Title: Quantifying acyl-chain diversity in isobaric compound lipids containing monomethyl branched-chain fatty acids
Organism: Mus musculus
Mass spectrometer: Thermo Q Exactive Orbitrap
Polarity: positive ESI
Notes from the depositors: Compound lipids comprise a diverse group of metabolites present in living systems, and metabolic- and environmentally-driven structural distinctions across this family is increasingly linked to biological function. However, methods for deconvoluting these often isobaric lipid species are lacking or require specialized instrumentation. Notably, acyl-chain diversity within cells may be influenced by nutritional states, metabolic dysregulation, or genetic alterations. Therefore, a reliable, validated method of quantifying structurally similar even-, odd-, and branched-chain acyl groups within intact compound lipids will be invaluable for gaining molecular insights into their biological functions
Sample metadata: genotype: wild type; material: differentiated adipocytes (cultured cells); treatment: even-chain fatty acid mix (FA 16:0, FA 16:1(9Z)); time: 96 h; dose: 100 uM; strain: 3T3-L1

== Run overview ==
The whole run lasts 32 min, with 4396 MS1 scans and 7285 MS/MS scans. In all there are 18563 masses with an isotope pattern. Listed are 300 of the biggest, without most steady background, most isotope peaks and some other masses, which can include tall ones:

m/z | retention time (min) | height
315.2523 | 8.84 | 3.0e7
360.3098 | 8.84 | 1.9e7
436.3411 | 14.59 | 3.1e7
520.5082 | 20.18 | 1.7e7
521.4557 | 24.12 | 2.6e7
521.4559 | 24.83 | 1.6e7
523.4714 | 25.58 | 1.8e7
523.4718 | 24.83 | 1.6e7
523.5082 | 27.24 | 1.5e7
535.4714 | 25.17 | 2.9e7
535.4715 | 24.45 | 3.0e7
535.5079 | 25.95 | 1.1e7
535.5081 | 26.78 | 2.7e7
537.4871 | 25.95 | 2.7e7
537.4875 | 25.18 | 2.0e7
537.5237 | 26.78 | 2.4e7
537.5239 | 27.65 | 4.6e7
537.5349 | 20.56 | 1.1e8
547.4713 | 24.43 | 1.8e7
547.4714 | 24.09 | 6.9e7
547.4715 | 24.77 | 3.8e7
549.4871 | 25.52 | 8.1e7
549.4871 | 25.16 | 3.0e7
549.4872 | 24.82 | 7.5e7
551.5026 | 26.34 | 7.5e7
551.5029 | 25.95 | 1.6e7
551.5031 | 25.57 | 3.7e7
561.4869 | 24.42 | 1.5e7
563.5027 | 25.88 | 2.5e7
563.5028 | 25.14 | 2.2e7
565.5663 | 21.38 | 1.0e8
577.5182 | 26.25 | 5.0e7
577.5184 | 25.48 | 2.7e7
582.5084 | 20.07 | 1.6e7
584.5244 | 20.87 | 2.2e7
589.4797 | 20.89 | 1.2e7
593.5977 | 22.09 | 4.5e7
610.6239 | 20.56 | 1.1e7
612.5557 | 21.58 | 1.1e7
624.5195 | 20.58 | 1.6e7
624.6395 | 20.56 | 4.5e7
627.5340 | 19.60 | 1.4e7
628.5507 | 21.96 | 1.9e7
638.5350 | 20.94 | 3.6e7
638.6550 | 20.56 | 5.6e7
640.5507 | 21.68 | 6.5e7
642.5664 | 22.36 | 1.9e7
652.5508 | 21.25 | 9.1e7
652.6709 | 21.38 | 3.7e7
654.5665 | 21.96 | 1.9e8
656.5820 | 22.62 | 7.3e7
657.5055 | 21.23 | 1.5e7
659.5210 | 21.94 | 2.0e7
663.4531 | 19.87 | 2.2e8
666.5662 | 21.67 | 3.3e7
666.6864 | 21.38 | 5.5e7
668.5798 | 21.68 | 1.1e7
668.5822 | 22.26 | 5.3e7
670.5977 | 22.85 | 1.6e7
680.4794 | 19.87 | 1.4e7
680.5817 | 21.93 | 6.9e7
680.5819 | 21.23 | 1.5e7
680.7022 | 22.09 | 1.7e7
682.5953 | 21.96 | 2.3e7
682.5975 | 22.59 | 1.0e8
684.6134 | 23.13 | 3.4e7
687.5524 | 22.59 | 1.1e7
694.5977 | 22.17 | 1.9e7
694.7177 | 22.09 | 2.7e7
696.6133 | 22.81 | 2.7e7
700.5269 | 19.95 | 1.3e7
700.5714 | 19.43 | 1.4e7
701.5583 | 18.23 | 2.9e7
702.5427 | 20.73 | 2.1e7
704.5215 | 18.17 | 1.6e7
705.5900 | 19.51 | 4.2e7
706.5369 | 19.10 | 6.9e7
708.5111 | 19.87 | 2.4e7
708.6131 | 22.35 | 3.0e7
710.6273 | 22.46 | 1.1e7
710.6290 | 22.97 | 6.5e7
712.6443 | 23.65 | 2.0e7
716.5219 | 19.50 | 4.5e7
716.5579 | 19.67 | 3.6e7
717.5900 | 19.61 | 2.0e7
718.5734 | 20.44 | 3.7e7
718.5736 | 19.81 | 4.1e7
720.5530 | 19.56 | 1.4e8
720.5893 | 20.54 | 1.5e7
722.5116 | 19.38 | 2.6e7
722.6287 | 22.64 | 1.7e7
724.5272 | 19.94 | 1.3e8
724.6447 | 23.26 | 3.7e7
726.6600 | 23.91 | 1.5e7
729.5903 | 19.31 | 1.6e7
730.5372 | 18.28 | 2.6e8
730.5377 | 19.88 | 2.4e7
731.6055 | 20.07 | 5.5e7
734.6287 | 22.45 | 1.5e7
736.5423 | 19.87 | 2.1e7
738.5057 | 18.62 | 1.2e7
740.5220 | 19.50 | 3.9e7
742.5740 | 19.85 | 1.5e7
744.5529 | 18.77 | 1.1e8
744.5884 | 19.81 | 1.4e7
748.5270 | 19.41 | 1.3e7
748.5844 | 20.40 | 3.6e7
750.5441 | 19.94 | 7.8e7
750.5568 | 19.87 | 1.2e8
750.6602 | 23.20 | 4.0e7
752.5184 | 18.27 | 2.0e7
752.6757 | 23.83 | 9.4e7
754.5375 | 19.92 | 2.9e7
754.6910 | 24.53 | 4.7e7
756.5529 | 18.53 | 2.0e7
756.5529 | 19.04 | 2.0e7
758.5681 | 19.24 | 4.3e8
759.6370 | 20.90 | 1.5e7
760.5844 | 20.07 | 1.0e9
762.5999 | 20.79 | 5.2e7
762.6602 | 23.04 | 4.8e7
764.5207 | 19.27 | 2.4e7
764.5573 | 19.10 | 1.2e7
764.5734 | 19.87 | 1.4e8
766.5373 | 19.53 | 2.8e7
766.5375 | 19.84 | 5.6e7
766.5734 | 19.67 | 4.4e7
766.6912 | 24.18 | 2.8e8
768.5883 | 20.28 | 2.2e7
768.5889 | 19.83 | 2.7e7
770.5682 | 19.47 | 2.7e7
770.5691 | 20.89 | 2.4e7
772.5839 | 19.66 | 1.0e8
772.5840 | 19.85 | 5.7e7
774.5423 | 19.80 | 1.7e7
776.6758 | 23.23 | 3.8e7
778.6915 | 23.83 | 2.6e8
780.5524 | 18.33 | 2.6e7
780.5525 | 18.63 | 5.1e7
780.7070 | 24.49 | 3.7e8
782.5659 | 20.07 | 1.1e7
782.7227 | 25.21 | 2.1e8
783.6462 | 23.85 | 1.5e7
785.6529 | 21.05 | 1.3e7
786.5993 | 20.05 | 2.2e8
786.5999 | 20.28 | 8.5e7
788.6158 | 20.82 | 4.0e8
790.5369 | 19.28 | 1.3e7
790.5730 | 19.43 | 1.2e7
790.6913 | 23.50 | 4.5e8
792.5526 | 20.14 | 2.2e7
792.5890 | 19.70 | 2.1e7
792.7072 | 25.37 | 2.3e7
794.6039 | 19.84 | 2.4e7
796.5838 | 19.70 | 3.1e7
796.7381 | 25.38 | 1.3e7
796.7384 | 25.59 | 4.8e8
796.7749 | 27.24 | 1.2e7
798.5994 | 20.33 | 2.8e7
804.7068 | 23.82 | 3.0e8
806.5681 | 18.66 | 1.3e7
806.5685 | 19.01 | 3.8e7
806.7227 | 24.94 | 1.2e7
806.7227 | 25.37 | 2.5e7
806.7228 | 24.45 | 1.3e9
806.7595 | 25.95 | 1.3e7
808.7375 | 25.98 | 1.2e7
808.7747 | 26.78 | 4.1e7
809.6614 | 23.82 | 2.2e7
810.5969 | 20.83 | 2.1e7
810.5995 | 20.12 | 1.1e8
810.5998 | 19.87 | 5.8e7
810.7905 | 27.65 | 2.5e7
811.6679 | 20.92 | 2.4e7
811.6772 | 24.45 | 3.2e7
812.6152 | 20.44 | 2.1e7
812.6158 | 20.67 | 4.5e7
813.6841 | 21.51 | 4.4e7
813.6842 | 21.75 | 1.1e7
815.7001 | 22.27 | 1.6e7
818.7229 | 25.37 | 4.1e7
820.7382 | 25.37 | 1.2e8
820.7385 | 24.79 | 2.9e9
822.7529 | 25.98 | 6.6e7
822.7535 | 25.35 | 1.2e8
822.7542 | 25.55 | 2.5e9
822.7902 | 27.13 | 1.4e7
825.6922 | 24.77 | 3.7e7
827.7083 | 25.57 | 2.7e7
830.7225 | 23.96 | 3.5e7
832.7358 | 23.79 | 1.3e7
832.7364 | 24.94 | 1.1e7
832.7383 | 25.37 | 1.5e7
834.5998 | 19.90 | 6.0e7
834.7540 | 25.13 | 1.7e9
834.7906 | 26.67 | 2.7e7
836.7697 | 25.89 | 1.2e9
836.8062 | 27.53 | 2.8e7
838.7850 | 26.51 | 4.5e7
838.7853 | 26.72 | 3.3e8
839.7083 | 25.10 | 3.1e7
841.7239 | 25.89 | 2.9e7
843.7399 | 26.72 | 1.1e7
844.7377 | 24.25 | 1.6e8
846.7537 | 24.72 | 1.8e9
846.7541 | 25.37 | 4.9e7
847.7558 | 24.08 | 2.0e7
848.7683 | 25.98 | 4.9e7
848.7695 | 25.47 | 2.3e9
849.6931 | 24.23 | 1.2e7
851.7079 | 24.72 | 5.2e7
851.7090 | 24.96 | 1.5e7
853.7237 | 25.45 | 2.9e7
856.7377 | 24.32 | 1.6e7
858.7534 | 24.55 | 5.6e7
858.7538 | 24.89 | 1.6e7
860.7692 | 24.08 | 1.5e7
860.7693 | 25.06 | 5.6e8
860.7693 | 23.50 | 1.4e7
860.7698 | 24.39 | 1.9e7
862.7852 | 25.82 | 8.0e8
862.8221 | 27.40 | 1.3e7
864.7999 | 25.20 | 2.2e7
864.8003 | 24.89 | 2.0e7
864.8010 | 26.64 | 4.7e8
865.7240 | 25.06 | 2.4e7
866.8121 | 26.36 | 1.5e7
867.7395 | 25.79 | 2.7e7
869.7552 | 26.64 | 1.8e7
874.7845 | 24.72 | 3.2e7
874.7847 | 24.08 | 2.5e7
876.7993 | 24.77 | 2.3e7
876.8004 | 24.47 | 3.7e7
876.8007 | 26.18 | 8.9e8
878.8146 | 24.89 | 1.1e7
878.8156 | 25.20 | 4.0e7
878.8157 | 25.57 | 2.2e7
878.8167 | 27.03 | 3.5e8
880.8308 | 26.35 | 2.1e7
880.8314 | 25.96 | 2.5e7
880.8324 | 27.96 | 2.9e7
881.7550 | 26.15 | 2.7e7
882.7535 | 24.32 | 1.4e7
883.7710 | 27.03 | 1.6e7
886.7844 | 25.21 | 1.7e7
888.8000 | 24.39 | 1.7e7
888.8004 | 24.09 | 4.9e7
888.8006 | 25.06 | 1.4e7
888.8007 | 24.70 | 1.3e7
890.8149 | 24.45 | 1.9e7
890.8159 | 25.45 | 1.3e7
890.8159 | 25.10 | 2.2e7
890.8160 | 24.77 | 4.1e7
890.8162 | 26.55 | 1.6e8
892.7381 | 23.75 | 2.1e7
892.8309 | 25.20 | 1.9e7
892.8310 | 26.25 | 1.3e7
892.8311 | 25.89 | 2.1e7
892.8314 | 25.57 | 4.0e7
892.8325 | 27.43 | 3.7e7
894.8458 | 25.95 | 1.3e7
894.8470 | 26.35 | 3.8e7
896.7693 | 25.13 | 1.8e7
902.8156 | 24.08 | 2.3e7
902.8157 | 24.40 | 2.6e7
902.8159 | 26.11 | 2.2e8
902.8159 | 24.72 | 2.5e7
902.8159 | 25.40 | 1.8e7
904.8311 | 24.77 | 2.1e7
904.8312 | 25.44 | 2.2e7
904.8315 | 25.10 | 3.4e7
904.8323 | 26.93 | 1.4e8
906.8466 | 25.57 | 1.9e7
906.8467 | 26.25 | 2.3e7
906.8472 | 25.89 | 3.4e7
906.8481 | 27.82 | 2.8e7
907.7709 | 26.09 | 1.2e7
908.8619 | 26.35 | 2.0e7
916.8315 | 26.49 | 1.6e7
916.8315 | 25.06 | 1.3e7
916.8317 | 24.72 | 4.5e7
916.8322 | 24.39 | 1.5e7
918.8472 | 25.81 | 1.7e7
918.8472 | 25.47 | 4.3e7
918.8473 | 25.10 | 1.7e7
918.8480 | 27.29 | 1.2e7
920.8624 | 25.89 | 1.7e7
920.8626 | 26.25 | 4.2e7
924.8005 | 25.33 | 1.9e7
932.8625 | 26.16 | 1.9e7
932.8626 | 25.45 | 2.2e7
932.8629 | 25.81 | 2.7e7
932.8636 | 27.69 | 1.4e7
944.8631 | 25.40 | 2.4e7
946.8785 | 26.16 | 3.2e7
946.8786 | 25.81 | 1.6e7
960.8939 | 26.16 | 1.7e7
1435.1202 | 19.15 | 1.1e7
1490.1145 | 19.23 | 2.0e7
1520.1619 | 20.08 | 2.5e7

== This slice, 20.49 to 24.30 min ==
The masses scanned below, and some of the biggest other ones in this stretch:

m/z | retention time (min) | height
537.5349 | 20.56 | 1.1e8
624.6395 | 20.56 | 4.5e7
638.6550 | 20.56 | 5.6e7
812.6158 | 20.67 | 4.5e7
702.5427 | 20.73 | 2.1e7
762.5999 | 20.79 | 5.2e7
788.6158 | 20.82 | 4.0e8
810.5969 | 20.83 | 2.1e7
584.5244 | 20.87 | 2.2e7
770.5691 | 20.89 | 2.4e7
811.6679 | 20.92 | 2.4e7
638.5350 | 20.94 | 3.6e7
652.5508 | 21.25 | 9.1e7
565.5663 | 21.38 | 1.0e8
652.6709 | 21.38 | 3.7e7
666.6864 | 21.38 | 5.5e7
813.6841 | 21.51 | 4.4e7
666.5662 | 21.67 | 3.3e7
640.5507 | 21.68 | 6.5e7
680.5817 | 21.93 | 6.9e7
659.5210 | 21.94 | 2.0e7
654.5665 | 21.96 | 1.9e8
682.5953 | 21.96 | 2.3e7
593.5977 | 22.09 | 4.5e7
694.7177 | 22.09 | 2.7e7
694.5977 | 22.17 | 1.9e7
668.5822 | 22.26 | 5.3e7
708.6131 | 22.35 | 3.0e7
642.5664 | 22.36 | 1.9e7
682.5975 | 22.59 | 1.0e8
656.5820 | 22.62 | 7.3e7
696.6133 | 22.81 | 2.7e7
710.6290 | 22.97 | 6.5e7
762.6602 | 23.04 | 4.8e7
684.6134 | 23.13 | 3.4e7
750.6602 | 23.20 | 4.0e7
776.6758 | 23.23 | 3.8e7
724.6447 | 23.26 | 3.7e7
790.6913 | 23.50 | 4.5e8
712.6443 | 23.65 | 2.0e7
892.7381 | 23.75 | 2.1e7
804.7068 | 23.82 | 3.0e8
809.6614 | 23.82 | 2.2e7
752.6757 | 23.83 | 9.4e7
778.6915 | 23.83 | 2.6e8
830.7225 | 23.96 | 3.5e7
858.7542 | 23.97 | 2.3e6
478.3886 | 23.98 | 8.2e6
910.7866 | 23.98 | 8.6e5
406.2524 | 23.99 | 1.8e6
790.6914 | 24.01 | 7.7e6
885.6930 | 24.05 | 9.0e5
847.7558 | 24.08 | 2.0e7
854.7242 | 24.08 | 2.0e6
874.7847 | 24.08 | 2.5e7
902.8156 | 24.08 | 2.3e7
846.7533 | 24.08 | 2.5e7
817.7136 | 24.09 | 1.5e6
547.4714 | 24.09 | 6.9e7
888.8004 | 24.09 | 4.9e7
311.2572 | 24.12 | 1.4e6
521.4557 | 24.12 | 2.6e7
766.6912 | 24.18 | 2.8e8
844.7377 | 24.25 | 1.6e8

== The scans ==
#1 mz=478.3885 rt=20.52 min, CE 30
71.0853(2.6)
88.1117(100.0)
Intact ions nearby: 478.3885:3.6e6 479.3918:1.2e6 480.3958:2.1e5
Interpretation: Ion formula probably C29H52NO4+.
Peak assignments:
88.1117 C5H14N+

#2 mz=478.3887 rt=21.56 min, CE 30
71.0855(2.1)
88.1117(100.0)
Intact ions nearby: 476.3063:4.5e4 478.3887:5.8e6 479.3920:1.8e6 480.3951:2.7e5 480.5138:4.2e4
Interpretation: Ion formula probably C29H52NO4+.
Peak assignments:
88.1117 C5H14N+

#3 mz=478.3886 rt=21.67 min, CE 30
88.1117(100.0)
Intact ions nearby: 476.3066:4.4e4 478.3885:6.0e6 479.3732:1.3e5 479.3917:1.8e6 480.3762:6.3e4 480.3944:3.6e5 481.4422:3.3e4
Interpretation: Ion formula probably C29H52NO4+.
Peak assignments:
88.1117 C5H14N+

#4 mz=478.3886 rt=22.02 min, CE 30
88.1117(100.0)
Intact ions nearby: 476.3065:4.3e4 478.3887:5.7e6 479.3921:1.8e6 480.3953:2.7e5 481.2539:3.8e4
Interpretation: Ion formula probably C29H52NO4+.
Peak assignments:
88.1117 C5H14N+

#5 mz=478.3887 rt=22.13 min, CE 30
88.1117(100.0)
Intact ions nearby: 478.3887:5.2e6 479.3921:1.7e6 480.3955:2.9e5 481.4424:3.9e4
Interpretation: Ion formula probably C29H52NO4+.
Peak assignments:
88.1117 C5H14N+

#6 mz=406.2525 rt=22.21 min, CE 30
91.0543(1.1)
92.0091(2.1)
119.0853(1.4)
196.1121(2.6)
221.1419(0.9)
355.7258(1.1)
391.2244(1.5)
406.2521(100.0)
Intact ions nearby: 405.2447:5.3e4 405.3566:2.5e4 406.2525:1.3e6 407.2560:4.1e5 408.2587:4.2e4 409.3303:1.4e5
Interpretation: [M+H]+ of C30H31N; best candidate, uncertain: diAMS, CC(C)(c1ccccc1)c1ccc(Nc2ccc(C(C)(C)c3ccccc3)cc2)cc1.

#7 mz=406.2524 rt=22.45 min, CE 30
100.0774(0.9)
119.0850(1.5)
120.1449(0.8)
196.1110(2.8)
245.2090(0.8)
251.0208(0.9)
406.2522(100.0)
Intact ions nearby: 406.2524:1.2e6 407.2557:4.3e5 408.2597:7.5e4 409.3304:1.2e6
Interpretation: [M+H]+ of C30H31N; best candidate, uncertain: diAMS, CC(C)(c1ccccc1)c1ccc(Nc2ccc(C(C)(C)c3ccccc3)cc2)cc1.
Peak assignments:
119.0850 C9H11+
196.1110 C14H14N+
406.2522 C30H32N+ precursor
Ranked candidates for C30H31N [M+H]+:
0.69 diAMS, CC(C)(c1ccccc1)c1ccc(Nc2ccc(C(C)(C)c3ccccc3)cc2)cc1
0.04 3-methyl-N,N-bis(4-methylphenyl)-4-(3-phenylpropyl)aniline, Cc1ccc(N(c2ccc(C)cc2)c2ccc(CCCc3ccccc3)c(C)c2)cc1
0.27 something else

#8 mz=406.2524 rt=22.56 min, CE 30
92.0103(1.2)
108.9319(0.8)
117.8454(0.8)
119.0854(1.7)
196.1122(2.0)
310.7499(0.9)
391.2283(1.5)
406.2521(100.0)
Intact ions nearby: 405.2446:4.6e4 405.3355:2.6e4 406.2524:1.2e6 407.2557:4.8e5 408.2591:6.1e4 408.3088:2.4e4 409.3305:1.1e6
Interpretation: [M+H]+ of C30H31N; best candidate, uncertain: diAMS, CC(C)(c1ccccc1)c1ccc(Nc2ccc(C(C)(C)c3ccccc3)cc2)cc1. Class: Benzene and substituted derivatives.
Peak assignments:
119.0854 C9H11+
196.1122 C14H14N+
391.2283 C29H29N+•
406.2521 C30H32N+ precursor
Ranked candidates for C30H31N [M+H]+:
0.65 diAMS, CC(C)(c1ccccc1)c1ccc(Nc2ccc(C(C)(C)c3ccccc3)cc2)cc1
0.35 something else

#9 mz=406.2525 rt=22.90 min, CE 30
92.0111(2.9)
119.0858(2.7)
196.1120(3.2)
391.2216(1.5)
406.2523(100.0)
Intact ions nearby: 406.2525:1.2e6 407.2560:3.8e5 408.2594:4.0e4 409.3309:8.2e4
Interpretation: [M+H]+ of C30H31N; best candidate, uncertain: diAMS, CC(C)(c1ccccc1)c1ccc(Nc2ccc(C(C)(C)c3ccccc3)cc2)cc1. Class: Benzene and substituted derivatives.
Peak assignments:
119.0858 C9H11+
196.1120 C14H14N+
406.2523 C30H32N+ precursor
Ranked candidates for C30H31N [M+H]+:
0.68 diAMS, CC(C)(c1ccccc1)c1ccc(Nc2ccc(C(C)(C)c3ccccc3)cc2)cc1
0.32 something else

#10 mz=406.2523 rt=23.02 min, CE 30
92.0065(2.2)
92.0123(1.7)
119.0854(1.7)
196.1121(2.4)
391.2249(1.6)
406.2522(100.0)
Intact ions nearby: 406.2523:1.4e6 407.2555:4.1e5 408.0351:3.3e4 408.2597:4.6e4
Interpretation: [M+H]+ of C30H31N; best candidate, uncertain: diAMS, CC(C)(c1ccccc1)c1ccc(Nc2ccc(C(C)(C)c3ccccc3)cc2)cc1.

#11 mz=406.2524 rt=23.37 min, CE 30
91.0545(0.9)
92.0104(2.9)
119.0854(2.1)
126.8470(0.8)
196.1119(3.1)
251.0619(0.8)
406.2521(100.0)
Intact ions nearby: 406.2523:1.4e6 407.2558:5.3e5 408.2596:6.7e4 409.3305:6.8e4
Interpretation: [M+H]+ of C30H31N; probably diAMS, CC(C)(c1ccccc1)c1ccc(Nc2ccc(C(C)(C)c3ccccc3)cc2)cc1 or a near isomer. Class: Benzene and substituted derivatives.
Peak assignments:
91.0545 C7H7+
119.0854 C9H11+
196.1119 C14H14N+
406.2521 C30H32N+ precursor
Ranked candidates for C30H31N [M+H]+:
0.48 diAMS, CC(C)(c1ccccc1)c1ccc(Nc2ccc(C(C)(C)c3ccccc3)cc2)cc1
0.52 something else

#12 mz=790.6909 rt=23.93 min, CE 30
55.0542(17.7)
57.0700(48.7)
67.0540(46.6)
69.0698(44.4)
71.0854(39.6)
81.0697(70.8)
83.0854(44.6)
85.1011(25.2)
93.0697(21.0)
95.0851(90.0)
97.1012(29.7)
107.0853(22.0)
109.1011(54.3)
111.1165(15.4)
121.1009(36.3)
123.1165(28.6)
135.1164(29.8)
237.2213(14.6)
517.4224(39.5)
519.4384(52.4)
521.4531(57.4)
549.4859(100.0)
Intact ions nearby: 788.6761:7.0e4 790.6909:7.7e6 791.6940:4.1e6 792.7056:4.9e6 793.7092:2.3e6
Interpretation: [M+NH4]+ of TG 46:3, C49H88O6 (rule-based lipid annotation).
Peak assignments:
55.0542 C4H7+
57.0700 C4H9+
67.0540 C5H7+
69.0698 C5H9+
71.0854 C5H11+
81.0697 C6H9+
83.0854 C6H11+
85.1011 C6H13+
93.0697 C7H9+
95.0851 C7H11+
97.1012 C7H13+
107.0853 C8H11+
109.1011 C8H13+
111.1165 C8H15+
121.1009 C9H13+
123.1165 C9H15+
135.1164 C10H15+
237.2213 C16H29O+
517.4224 C33H57O4+
519.4384 C33H59O4+
549.4859 C35H65O4+

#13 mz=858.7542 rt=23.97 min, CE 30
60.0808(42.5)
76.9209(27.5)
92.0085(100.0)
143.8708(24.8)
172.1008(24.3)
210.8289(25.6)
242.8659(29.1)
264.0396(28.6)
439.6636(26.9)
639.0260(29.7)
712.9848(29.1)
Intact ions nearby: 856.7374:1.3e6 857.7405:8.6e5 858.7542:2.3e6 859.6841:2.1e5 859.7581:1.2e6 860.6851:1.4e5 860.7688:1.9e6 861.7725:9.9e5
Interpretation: Ion formula probably C54H100NO6+. Some main peaks are unassigned, so the spectrum may be mixed.

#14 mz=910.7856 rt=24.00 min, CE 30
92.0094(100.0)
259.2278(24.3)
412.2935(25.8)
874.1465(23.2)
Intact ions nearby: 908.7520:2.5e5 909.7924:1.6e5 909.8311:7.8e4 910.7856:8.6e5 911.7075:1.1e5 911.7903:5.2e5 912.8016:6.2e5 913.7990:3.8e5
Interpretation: Ion formula probably C58H104NO6+.
Peak assignments:
259.2278 C18H29N+•

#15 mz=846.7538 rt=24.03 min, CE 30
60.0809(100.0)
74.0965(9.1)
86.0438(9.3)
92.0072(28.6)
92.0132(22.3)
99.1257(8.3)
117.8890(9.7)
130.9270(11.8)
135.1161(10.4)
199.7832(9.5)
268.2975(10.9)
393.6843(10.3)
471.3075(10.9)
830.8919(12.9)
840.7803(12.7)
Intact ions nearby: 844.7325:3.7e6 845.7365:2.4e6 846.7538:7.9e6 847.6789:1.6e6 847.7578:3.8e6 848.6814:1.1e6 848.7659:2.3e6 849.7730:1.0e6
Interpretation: Composition C53H100NO6+; not identified further.
Peak assignments:
135.1161 C10H15+

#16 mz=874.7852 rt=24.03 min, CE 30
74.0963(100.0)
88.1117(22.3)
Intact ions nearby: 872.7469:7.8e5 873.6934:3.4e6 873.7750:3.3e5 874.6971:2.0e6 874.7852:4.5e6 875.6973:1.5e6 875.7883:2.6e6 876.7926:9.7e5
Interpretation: Composition C55H104NO6+; not identified further.

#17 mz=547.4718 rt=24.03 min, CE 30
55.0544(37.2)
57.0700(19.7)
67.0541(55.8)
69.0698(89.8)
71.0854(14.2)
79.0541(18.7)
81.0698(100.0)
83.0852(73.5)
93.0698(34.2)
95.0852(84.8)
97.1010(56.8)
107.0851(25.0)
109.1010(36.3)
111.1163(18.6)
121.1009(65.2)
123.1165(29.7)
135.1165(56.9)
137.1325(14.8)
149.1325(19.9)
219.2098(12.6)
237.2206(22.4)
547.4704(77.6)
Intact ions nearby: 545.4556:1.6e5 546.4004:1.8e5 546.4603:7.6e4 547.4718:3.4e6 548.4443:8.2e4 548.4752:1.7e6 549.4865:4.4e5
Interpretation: Composition C35H63O4+; not identified further. Class: Glycerolipids.
Peak assignments:
55.0544 C4H7+
57.0700 C4H9+
67.0541 C5H7+
69.0698 C5H9+
71.0854 C5H11+
79.0541 C6H7+
81.0698 C6H9+
83.0852 C6H11+
93.0698 C7H9+
95.0852 C7H11+
97.1010 C7H13+
107.0851 C8H11+
109.1010 C8H13+
111.1163 C8H15+
121.1009 C9H13+
123.1165 C9H15+
135.1165 C10H15+
137.1325 C10H17+
149.1325 C11H17+
219.2098 C16H27+
237.2206 C16H29O+
547.4704 C35H63O4+ precursor

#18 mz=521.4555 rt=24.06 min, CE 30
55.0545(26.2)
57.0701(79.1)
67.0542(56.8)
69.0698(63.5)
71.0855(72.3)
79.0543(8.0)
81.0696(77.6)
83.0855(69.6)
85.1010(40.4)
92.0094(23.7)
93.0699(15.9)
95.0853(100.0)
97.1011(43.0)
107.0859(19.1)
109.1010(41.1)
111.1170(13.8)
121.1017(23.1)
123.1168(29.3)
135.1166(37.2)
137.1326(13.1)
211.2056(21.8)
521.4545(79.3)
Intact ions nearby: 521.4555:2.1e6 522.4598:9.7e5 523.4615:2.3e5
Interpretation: Composition C33H61O4+; not identified further. Class: Glycerolipids.
Peak assignments:
55.0545 C4H7+
57.0701 C4H9+
67.0542 C5H7+
69.0698 C5H9+
71.0855 C5H11+
79.0543 C6H7+
81.0696 C6H9+
83.0855 C6H11+
85.1010 C6H13+
93.0699 C7H9+
95.0853 C7H11+
97.1011 C7H13+
107.0859 C8H11+
109.1010 C8H13+
111.1170 C8H15+
121.1017 C9H13+
123.1168 C9H15+
135.1166 C10H15+
137.1326 C10H17+
211.2056 C14H27O+
521.4545 C33H61O4+ precursor

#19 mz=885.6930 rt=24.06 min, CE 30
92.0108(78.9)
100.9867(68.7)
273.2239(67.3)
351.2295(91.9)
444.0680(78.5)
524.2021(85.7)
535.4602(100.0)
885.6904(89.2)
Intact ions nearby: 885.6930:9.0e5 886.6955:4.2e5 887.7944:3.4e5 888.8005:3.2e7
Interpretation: Composition C56H94NaO6+; not identified further. Another ion of the same compound would help confirm this.

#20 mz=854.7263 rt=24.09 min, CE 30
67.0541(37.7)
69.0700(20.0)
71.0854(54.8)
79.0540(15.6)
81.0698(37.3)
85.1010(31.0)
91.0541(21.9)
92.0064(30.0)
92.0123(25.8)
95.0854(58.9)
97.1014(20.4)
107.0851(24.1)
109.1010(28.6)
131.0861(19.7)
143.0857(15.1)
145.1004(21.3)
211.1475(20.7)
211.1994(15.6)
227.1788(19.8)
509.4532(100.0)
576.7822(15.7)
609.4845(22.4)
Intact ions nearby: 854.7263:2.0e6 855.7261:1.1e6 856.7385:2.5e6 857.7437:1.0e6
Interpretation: Small ions: 145.1004 C11H13+, 143.0857 C11H11+, 109.1010 C8H13+, 107.0851 C8H11+, 97.1014 C7H13+, 95.0854 C7H11+, 91.0541 C7H7+, 85.1010 C6H13+, 81.0698 C6H9+, 79.0540 C6H7+, 71.0854 C5H11+, 69.0700 C5H9+, 67.0541 C5H7+. Possible markers: 91.0541 (benzyl or tropylium). No confident formula. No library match.

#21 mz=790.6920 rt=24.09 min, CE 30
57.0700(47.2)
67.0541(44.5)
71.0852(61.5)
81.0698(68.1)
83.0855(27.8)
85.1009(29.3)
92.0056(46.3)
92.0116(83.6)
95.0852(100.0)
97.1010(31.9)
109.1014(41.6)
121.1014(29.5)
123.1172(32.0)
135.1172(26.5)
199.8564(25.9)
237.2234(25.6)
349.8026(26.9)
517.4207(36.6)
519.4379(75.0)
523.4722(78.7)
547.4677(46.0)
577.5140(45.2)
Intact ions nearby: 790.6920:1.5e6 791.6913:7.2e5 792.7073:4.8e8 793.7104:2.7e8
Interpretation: Lipid: TG 46:3 (C49H88O6, [M+NH4]+).
Peak assignments:
57.0700 C4H9+
67.0541 C5H7+
71.0852 C5H11+
81.0698 C6H9+
83.0855 C6H11+
85.1009 C6H13+
95.0852 C7H11+
97.1010 C7H13+
109.1014 C8H13+
121.1014 C9H13+
123.1172 C9H15+
135.1172 C10H15+
519.4379 C33H59O4+
523.4722 C33H63O4+

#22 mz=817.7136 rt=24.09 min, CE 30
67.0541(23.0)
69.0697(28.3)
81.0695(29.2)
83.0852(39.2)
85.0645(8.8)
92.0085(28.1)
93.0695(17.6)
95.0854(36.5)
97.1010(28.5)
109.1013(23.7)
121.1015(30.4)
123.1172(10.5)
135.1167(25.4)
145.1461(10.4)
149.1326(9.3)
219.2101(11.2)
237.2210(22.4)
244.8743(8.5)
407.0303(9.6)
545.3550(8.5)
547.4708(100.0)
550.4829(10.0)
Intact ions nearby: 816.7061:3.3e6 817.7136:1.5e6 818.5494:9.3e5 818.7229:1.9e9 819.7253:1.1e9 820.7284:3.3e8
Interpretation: Ion formula probably C51H94NO6+.

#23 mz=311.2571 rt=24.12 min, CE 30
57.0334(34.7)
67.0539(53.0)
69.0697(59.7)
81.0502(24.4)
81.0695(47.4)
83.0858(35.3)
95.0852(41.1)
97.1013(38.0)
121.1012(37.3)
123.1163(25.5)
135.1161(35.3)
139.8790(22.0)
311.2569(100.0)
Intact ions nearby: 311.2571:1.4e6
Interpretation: Composition C19H35O3+; not identified further. Class: Glycerolipids.
Peak assignments:
57.0334 C3H5O+
67.0539 C5H7+
69.0697 C5H9+
81.0695 C6H9+
83.0858 C6H11+
95.0852 C7H11+
97.1013 C7H13+
121.1012 C9H13+ loss of C10H22O3
123.1163 C9H15+ loss of C10H20O3
135.1161 C10H15+ loss of C9H20O3
311.2569 C19H35O3+ precursor

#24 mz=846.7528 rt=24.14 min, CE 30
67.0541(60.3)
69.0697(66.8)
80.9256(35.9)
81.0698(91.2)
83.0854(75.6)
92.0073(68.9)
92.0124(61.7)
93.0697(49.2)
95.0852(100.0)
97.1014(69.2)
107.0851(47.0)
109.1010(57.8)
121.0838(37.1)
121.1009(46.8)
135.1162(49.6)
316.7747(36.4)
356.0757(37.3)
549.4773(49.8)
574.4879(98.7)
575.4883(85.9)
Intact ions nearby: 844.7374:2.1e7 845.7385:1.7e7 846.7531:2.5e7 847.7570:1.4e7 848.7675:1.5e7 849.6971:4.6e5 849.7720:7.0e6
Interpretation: Ion formula probably C53H100NO6+.
Peak assignments:
67.0541 C5H7+
69.0697 C5H9+
81.0698 C6H9+
83.0854 C6H11+
93.0697 C7H9+
95.0852 C7H11+
97.1014 C7H13+
107.0851 C8H11+
109.1010 C8H13+
121.1009 C9H13+
135.1162 C10H15+
575.4883 C36H65NO4+•

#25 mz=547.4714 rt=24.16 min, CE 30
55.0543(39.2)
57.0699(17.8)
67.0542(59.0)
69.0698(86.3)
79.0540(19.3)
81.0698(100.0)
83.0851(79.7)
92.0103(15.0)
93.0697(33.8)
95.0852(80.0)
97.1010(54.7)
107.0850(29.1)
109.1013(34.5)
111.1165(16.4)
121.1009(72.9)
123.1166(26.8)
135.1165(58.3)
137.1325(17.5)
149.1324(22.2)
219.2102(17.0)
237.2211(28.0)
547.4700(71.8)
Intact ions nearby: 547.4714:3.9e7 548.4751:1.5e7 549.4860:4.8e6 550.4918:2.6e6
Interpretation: Composition C35H63O4+; not identified further. Class: Glycerolipids.
Peak assignments:
55.0543 C4H7+
57.0699 C4H9+
67.0542 C5H7+
69.0698 C5H9+
79.0540 C6H7+
81.0698 C6H9+
83.0851 C6H11+
93.0697 C7H9+
95.0852 C7H11+
97.1010 C7H13+
107.0850 C8H11+
109.1013 C8H13+
111.1165 C8H15+
121.1009 C9H13+
123.1166 C9H15+
135.1165 C10H15+
137.1325 C10H17+
149.1324 C11H17+
219.2102 C16H27+
237.2211 C16H29O+
547.4700 C35H63O4+ precursor

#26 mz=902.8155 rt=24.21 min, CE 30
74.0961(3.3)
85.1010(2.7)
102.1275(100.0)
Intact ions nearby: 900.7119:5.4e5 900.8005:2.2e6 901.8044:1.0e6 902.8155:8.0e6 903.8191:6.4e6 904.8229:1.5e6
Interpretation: Composition C57H108NO6+; not identified further. Class: Glycerolipids.

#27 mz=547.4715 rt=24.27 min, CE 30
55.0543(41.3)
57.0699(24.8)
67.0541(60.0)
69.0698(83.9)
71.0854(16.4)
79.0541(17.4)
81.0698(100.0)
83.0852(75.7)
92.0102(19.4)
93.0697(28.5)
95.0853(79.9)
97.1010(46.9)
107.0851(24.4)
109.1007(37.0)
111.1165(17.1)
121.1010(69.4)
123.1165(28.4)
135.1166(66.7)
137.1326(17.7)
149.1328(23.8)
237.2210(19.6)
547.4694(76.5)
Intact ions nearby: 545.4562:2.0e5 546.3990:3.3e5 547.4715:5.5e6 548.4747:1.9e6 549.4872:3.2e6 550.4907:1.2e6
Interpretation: Composition C35H63O4+; not identified further. Class: Glycerolipids.
Peak assignments:
55.0543 C4H7+
57.0699 C4H9+
67.0541 C5H7+
69.0698 C5H9+
71.0854 C5H11+
79.0541 C6H7+
81.0698 C6H9+
83.0852 C6H11+
93.0697 C7H9+
95.0853 C7H11+
97.1010 C7H13+
107.0851 C8H11+
109.1007 C8H13+
111.1165 C8H15+
121.1010 C9H13+
123.1165 C9H15+
135.1166 C10H15+
137.1326 C10H17+
149.1328 C11H17+
237.2210 C16H29O+
547.4694 C35H63O4+ precursor

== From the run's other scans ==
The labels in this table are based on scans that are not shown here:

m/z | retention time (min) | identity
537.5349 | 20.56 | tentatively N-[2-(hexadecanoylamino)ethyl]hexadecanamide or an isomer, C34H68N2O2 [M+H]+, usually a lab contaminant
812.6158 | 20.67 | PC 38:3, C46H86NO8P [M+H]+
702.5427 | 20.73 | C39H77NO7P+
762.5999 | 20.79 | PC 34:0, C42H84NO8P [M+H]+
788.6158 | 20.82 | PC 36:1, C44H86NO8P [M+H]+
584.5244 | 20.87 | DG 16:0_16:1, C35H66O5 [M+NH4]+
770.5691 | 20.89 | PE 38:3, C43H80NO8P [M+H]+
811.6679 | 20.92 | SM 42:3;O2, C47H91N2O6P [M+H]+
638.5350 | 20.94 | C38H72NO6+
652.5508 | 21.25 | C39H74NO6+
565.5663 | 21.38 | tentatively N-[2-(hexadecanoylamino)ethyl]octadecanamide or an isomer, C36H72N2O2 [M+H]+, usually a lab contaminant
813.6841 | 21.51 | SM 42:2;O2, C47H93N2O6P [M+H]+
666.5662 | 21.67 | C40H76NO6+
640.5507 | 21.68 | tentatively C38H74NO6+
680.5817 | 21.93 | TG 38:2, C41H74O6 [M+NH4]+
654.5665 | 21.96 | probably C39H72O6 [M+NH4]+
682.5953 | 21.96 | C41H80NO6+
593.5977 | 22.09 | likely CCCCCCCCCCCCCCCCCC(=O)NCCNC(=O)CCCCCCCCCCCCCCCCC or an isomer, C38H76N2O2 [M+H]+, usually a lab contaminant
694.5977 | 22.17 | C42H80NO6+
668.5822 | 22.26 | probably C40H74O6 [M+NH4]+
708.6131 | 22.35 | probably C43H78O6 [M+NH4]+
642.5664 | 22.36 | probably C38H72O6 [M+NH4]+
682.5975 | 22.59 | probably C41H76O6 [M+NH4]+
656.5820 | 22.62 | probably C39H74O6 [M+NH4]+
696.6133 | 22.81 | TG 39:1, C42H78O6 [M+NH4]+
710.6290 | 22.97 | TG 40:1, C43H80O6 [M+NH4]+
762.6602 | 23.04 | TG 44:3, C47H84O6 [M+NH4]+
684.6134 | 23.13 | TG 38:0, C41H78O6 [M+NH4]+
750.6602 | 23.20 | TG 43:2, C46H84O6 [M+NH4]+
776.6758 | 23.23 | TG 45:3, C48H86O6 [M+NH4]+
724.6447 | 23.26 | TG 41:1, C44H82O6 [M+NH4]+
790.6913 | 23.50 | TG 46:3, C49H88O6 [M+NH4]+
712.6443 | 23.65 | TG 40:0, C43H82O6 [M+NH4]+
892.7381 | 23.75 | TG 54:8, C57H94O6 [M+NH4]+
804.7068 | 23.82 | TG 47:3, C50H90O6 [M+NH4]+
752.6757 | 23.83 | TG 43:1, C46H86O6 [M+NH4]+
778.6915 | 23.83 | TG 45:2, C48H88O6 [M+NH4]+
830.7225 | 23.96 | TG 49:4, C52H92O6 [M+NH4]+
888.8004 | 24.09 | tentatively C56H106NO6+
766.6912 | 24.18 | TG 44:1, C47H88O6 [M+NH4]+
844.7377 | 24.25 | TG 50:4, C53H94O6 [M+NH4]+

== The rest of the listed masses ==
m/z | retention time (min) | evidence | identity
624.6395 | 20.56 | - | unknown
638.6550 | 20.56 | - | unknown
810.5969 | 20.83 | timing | probably [M+Na]+ of the molecule that gives 788.6158 (PC 36:1)
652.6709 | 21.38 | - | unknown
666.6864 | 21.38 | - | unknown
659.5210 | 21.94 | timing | probably [M+Na]+ of the molecule that gives 654.5665 (C39H72O6)
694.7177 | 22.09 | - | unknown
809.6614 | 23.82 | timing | probably [M+Na]+ of the molecule that gives 804.7068 (TG 47:3)
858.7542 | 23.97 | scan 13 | tentatively C54H100NO6+ (the spectrum may be mixed)
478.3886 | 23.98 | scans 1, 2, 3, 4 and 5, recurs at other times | tentatively C29H52NO4+ (perhaps background, or a peak's tail)
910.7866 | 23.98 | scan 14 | tentatively C58H104NO6+
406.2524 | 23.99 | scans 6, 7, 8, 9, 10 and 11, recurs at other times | likely diAMS or an isomer, C30H31N [M+H]+, usually a lab contaminant (perhaps background, or a peak's tail)
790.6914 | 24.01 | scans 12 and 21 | TG 46:3, C49H88O6 [M+NH4]+
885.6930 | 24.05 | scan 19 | probably C56H94NaO6+
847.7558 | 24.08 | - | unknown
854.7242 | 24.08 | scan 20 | unknown
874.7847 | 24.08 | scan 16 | C55H104NO6+
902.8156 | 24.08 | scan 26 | C57H108NO6+
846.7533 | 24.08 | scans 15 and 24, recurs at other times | C53H100NO6+ (perhaps background, or a peak's tail)
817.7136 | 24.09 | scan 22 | perhaps an isotope peak of C51H94NO6+
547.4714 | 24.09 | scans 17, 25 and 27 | C35H63O4+
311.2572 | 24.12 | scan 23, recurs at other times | C19H35O3+ (perhaps background, or a peak's tail)
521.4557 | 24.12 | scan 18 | C33H61O4+

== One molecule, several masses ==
- At 20.82 min, 2 masses probably come from one molecule, PC 36:1 (C44H86NO8P): 788.6158 [M+H]+ and 810.5969 [M+Na]+.
- At 21.96 min, 2 masses probably come from one molecule, C39H72O6: 654.5665 [M+NH4]+ and 659.5210 [M+Na]+.
- At 23.82 min, 2 masses probably come from one molecule, TG 47:3 (C50H90O6): 804.7068 [M+NH4]+ and 809.6614 [M+Na]+.